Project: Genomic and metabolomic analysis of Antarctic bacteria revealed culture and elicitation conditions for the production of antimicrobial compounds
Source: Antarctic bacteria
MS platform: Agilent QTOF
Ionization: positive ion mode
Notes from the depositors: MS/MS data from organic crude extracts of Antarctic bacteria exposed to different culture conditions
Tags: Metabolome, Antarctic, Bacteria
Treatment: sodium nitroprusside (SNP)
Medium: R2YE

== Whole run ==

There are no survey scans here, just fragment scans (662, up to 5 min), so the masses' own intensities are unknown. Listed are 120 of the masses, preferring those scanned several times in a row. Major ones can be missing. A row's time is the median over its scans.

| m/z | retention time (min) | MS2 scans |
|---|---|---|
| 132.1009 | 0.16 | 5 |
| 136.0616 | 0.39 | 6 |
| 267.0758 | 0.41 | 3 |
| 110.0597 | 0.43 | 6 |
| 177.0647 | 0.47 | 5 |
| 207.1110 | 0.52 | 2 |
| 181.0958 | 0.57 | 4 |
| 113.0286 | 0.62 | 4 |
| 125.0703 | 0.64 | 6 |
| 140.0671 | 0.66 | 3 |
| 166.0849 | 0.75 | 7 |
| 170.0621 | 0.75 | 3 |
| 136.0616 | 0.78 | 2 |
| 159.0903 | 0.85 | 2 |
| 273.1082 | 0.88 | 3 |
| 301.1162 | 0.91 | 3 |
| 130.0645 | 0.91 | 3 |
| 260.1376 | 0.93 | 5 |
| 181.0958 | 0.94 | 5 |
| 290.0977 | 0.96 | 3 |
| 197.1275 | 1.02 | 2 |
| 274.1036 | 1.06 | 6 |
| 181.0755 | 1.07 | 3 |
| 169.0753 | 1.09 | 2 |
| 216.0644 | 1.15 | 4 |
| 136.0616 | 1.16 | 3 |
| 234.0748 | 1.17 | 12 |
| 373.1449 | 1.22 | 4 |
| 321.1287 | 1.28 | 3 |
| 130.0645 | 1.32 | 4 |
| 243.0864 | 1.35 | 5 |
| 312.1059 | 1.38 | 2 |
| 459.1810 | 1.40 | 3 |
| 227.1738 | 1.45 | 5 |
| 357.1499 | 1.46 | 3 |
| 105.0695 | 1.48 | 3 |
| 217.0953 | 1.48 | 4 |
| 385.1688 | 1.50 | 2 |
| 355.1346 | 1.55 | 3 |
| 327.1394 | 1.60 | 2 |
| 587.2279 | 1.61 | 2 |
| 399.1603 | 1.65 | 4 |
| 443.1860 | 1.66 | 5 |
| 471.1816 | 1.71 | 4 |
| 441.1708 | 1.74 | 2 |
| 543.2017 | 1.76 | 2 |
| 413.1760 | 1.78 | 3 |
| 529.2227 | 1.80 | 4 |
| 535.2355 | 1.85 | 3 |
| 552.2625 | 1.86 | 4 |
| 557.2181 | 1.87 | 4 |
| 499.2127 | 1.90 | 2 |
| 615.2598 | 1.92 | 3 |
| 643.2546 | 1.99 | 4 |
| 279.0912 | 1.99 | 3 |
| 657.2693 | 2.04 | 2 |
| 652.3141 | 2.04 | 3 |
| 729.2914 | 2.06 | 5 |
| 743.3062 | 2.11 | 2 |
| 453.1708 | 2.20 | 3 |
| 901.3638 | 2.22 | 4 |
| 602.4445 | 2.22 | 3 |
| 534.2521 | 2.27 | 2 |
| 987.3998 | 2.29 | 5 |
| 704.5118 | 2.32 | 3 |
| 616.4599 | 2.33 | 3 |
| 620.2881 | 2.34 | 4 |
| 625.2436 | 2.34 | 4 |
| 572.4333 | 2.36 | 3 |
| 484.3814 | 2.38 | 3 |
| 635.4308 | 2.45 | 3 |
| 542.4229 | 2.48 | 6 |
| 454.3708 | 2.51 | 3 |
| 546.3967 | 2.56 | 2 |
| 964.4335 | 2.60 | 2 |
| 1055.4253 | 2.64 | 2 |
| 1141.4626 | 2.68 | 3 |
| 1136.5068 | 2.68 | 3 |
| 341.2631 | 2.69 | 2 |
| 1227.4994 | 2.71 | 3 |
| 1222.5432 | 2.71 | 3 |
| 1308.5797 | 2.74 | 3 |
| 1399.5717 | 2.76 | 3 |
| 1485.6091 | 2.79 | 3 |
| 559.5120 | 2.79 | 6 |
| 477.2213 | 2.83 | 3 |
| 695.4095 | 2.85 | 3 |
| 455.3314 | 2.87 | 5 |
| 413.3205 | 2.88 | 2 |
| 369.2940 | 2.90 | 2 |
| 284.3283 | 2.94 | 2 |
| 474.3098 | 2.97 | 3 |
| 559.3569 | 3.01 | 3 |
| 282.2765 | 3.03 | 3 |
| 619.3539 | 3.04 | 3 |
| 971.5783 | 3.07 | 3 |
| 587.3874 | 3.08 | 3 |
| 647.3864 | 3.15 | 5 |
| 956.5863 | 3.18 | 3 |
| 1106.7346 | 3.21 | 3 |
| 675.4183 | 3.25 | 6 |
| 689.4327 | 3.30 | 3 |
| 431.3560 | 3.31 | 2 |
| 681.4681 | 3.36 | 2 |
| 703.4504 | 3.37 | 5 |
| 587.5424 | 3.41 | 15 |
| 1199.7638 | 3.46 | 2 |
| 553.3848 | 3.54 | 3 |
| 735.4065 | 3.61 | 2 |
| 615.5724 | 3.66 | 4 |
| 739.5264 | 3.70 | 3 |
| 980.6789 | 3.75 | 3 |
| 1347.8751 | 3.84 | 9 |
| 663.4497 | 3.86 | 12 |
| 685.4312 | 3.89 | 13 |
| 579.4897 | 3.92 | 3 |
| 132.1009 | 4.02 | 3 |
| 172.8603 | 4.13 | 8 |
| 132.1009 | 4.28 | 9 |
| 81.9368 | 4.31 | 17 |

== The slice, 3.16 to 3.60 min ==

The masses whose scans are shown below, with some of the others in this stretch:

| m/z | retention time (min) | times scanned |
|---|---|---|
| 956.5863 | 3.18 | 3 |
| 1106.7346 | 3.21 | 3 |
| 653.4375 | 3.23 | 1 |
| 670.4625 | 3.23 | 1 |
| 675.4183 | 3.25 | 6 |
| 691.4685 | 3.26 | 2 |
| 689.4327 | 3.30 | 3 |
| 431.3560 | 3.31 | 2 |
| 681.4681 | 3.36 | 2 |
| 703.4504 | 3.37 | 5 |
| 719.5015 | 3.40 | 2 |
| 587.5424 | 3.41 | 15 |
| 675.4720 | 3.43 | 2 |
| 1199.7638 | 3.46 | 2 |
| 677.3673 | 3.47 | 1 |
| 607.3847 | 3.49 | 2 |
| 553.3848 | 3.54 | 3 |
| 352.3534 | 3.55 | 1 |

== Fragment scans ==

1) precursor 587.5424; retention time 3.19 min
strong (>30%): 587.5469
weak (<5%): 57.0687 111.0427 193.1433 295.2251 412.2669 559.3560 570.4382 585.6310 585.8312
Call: The ion is C36H72N2NaO2+. Another ion of the same compound would help confirm this.

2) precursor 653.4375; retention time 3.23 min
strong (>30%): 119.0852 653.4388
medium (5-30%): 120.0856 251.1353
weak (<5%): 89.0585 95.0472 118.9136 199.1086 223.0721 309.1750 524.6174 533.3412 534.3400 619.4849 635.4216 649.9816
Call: Ion formula probably C40H61O7+. Another ion of the same compound would help confirm this.
Annotated peaks: 653.4388 = C40H61O7+ (precursor); 119.0852 = C9H11+; 95.0472 = C6H7O+

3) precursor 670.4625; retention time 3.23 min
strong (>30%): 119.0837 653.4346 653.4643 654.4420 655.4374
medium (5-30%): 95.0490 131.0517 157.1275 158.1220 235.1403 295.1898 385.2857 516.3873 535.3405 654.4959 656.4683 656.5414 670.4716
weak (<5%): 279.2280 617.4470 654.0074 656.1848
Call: Ion formula probably C40H64NO7+. A better scan would help confirm this.
Annotated peaks: 670.4716 = C40H64NO7+ (precursor); 653.4346 = C40H61O7+ loss of NH3; 516.3873 = C28H54NO7+; 295.1898 = C17H27O4+; 119.0837 = C9H11+; 95.0490 = C6H7O+

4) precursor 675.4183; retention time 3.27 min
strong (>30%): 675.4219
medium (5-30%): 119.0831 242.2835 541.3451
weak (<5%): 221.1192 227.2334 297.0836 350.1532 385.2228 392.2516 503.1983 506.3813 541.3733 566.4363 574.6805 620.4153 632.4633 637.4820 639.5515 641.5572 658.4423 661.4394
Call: Ion formula probably C40H60NaO7+. A better scan would help confirm this.

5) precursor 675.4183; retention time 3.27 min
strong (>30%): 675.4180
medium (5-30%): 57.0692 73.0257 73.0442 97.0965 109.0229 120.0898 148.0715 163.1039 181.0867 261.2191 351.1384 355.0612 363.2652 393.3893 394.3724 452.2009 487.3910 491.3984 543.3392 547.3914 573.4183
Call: Ion formula probably C40H60NaO7+. A better scan would help confirm this.

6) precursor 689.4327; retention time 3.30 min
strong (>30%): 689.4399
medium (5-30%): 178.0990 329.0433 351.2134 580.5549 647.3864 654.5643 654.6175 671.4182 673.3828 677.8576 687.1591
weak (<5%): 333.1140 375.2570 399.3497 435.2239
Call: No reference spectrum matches. No formula scored well. Neutral losses: H2O to 671.4182, C3H6 to 647.3864.

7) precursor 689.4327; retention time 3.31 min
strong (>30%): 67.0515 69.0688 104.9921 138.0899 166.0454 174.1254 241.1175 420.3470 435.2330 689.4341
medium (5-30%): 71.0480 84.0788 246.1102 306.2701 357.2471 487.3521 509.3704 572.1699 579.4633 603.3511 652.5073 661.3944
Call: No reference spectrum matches. No formula scored well. Neutral losses: C6H12O6 to 509.3704. Low-mass fragments fit 69.0688 C5H9+.

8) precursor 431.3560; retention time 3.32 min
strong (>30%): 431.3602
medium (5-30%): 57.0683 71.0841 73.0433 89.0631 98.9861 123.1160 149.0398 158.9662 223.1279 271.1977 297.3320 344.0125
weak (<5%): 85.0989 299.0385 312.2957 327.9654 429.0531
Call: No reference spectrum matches. No formula scored well. Low-mass fragments fit 71.0841 C5H11+, 57.0683 C4H9+.

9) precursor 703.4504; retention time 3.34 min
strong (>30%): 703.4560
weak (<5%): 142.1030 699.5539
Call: Ion formula probably C42H64NaO7+. A better scan would help confirm this.

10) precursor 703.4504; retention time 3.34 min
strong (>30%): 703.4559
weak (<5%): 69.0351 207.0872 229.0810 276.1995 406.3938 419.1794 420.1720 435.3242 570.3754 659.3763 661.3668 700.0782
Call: Ion formula probably C42H64NaO7+. A better scan would help confirm this.

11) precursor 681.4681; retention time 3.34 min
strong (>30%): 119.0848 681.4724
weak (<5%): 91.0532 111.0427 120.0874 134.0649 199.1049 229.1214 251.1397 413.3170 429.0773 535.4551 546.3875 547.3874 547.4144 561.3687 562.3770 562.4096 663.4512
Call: Ion formula probably C35H70O10P+.
Annotated peaks: 681.4724 = C35H70O10P+ (precursor); 119.0848 = C9H11+

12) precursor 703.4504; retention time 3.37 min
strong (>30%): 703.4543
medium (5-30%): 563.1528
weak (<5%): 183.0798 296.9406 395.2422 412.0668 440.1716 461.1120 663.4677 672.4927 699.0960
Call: Ion formula probably C42H64NaO7+. A better scan would help confirm this.

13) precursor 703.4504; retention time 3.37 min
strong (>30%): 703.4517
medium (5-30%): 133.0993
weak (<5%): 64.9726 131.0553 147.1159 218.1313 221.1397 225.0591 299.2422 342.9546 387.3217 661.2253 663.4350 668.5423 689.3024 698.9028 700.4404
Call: Ion formula probably C42H64NaO7+. A better scan would help confirm this.

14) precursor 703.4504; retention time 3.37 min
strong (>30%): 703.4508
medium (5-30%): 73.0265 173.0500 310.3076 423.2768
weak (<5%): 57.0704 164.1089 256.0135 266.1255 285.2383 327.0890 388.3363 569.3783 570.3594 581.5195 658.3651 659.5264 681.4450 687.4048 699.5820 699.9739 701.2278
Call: Ion formula probably C42H64NaO7+. A better scan would help confirm this.

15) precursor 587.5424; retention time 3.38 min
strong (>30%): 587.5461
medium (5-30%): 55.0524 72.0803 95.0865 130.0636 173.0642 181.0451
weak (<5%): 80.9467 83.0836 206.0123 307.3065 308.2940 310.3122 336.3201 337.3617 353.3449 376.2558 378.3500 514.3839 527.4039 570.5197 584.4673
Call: Tentatively N-[2-(hexadecanoylamino)ethyl]octadecanamide, CCCCCCCCCCCCCCCCCC(=O)NCCNC(=O)CCCCCCCCCCCCCCC or a related isomer (C36H72N2O2, [M+Na]+). Another ion of the same compound would help confirm this.
Annotated peaks: 587.5461 = C36H72N2NaO2+ (precursor); 570.5197 = C36H69NNaO2+ loss of NH3; 336.3201 = C20H43NNaO+; 310.3122 = C20H40NO+; 307.3065 = C18H40N2Na+; 95.0865 = C7H11+; 83.0836 = C6H11+; 72.0803 = C4H10N+; 55.0524 = C4H7+

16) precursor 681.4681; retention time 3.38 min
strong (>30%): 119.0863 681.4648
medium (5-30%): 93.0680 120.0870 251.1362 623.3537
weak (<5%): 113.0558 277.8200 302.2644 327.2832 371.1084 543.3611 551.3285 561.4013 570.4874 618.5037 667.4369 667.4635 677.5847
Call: Ion formula probably C35H70O10P+.
Annotated peaks: 681.4648 = C35H70O10P+ (precursor); 543.3611 = C26H56O9P+; 119.0863 = C9H11+; 93.0680 = C7H9+

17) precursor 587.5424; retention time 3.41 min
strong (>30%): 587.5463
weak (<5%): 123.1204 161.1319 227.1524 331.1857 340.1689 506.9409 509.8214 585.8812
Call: The ion is C36H72N2NaO2+. Another ion of the same compound would help confirm this.

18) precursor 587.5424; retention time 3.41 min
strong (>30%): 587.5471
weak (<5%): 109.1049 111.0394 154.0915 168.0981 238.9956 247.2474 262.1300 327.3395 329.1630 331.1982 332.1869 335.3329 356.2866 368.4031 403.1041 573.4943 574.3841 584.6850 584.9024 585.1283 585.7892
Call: The ion is C36H72N2NaO2+. Another ion of the same compound would help confirm this.

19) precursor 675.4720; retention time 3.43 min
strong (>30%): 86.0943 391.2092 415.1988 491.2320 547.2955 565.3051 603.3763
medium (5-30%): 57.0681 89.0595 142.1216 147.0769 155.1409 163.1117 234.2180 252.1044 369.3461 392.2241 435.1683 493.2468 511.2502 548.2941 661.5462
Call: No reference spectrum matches. No formula scored well. Low-mass fragments fit 89.0595 C4H9O2+, 57.0681 C4H9+. Commonly read as 89.0595 (polyethylene glycol unit), though other structures fit.

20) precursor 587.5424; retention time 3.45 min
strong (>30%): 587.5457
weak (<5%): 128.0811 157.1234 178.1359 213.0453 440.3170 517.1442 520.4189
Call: Ion formula probably C36H72N2NaO2+. Another ion of the same compound would help confirm this.

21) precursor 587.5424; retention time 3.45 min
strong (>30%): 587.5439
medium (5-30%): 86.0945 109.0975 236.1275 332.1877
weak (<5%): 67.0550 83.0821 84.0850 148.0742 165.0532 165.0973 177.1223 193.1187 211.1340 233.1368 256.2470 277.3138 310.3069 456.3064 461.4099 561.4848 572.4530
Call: Ion formula probably C36H72N2NaO2+. Another ion of the same compound would help confirm this.

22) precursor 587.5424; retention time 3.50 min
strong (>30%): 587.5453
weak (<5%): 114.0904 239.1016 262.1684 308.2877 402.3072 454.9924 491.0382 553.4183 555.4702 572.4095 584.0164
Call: Ion formula probably C36H72N2NaO2+. Another ion of the same compound would help confirm this.

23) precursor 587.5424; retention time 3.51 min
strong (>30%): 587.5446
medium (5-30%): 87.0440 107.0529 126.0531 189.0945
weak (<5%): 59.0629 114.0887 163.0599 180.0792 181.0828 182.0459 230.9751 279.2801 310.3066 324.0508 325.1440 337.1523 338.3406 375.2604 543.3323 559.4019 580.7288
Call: Ion formula probably C36H72N2NaO2+. Another ion of the same compound would help confirm this.

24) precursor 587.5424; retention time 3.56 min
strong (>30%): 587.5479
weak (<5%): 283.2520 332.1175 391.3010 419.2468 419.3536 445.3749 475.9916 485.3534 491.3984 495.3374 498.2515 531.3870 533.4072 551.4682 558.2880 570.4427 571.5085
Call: Ion formula probably C36H72N2NaO2+. Another ion of the same compound would help confirm this.

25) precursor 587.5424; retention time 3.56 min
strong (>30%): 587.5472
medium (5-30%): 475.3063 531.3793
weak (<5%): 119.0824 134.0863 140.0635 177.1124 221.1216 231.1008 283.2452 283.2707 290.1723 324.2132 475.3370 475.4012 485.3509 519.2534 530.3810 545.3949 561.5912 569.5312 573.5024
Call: Ion formula probably C36H72N2NaO2+. Another ion of the same compound would help confirm this.

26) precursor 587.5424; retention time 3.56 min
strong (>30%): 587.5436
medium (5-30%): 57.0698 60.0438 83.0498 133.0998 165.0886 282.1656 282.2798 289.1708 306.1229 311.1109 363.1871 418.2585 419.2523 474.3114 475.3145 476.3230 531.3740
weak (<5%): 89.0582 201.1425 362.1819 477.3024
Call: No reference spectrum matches. No formula scored well. Low-mass fragments fit 89.0582 C4H9O2+, 60.0438 C2H6NO+, 57.0698 C4H9+. Commonly read as 89.0582 (polyethylene glycol unit), though other structures fit.

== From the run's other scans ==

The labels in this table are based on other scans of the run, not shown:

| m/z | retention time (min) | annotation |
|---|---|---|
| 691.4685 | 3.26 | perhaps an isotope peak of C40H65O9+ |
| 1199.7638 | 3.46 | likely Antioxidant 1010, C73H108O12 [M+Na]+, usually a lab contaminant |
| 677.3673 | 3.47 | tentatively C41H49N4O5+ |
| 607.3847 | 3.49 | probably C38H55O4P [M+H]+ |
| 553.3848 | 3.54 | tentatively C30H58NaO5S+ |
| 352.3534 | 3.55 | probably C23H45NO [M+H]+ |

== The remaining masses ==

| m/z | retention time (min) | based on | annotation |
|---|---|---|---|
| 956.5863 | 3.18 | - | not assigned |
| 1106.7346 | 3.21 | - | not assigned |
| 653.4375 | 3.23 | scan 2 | tentatively C40H61O7+ |
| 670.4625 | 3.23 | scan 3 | tentatively C40H64NO7+ |
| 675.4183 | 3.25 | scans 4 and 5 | tentatively C40H60NaO7+ |
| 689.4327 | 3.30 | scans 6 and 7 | not assigned |
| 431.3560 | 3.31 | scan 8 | not assigned |
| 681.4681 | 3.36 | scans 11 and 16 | tentatively C35H70O10P+ |
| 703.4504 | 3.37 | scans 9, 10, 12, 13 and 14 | tentatively C42H64NaO7+ |
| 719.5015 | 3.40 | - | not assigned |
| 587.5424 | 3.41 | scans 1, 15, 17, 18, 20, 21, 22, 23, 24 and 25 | tentatively N-[2-(hexadecanoylamino)ethyl]octadecanamide or an isomer, C36H72N2O2 [M+Na]+, usually a lab contaminant |
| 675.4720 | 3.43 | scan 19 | not assigned |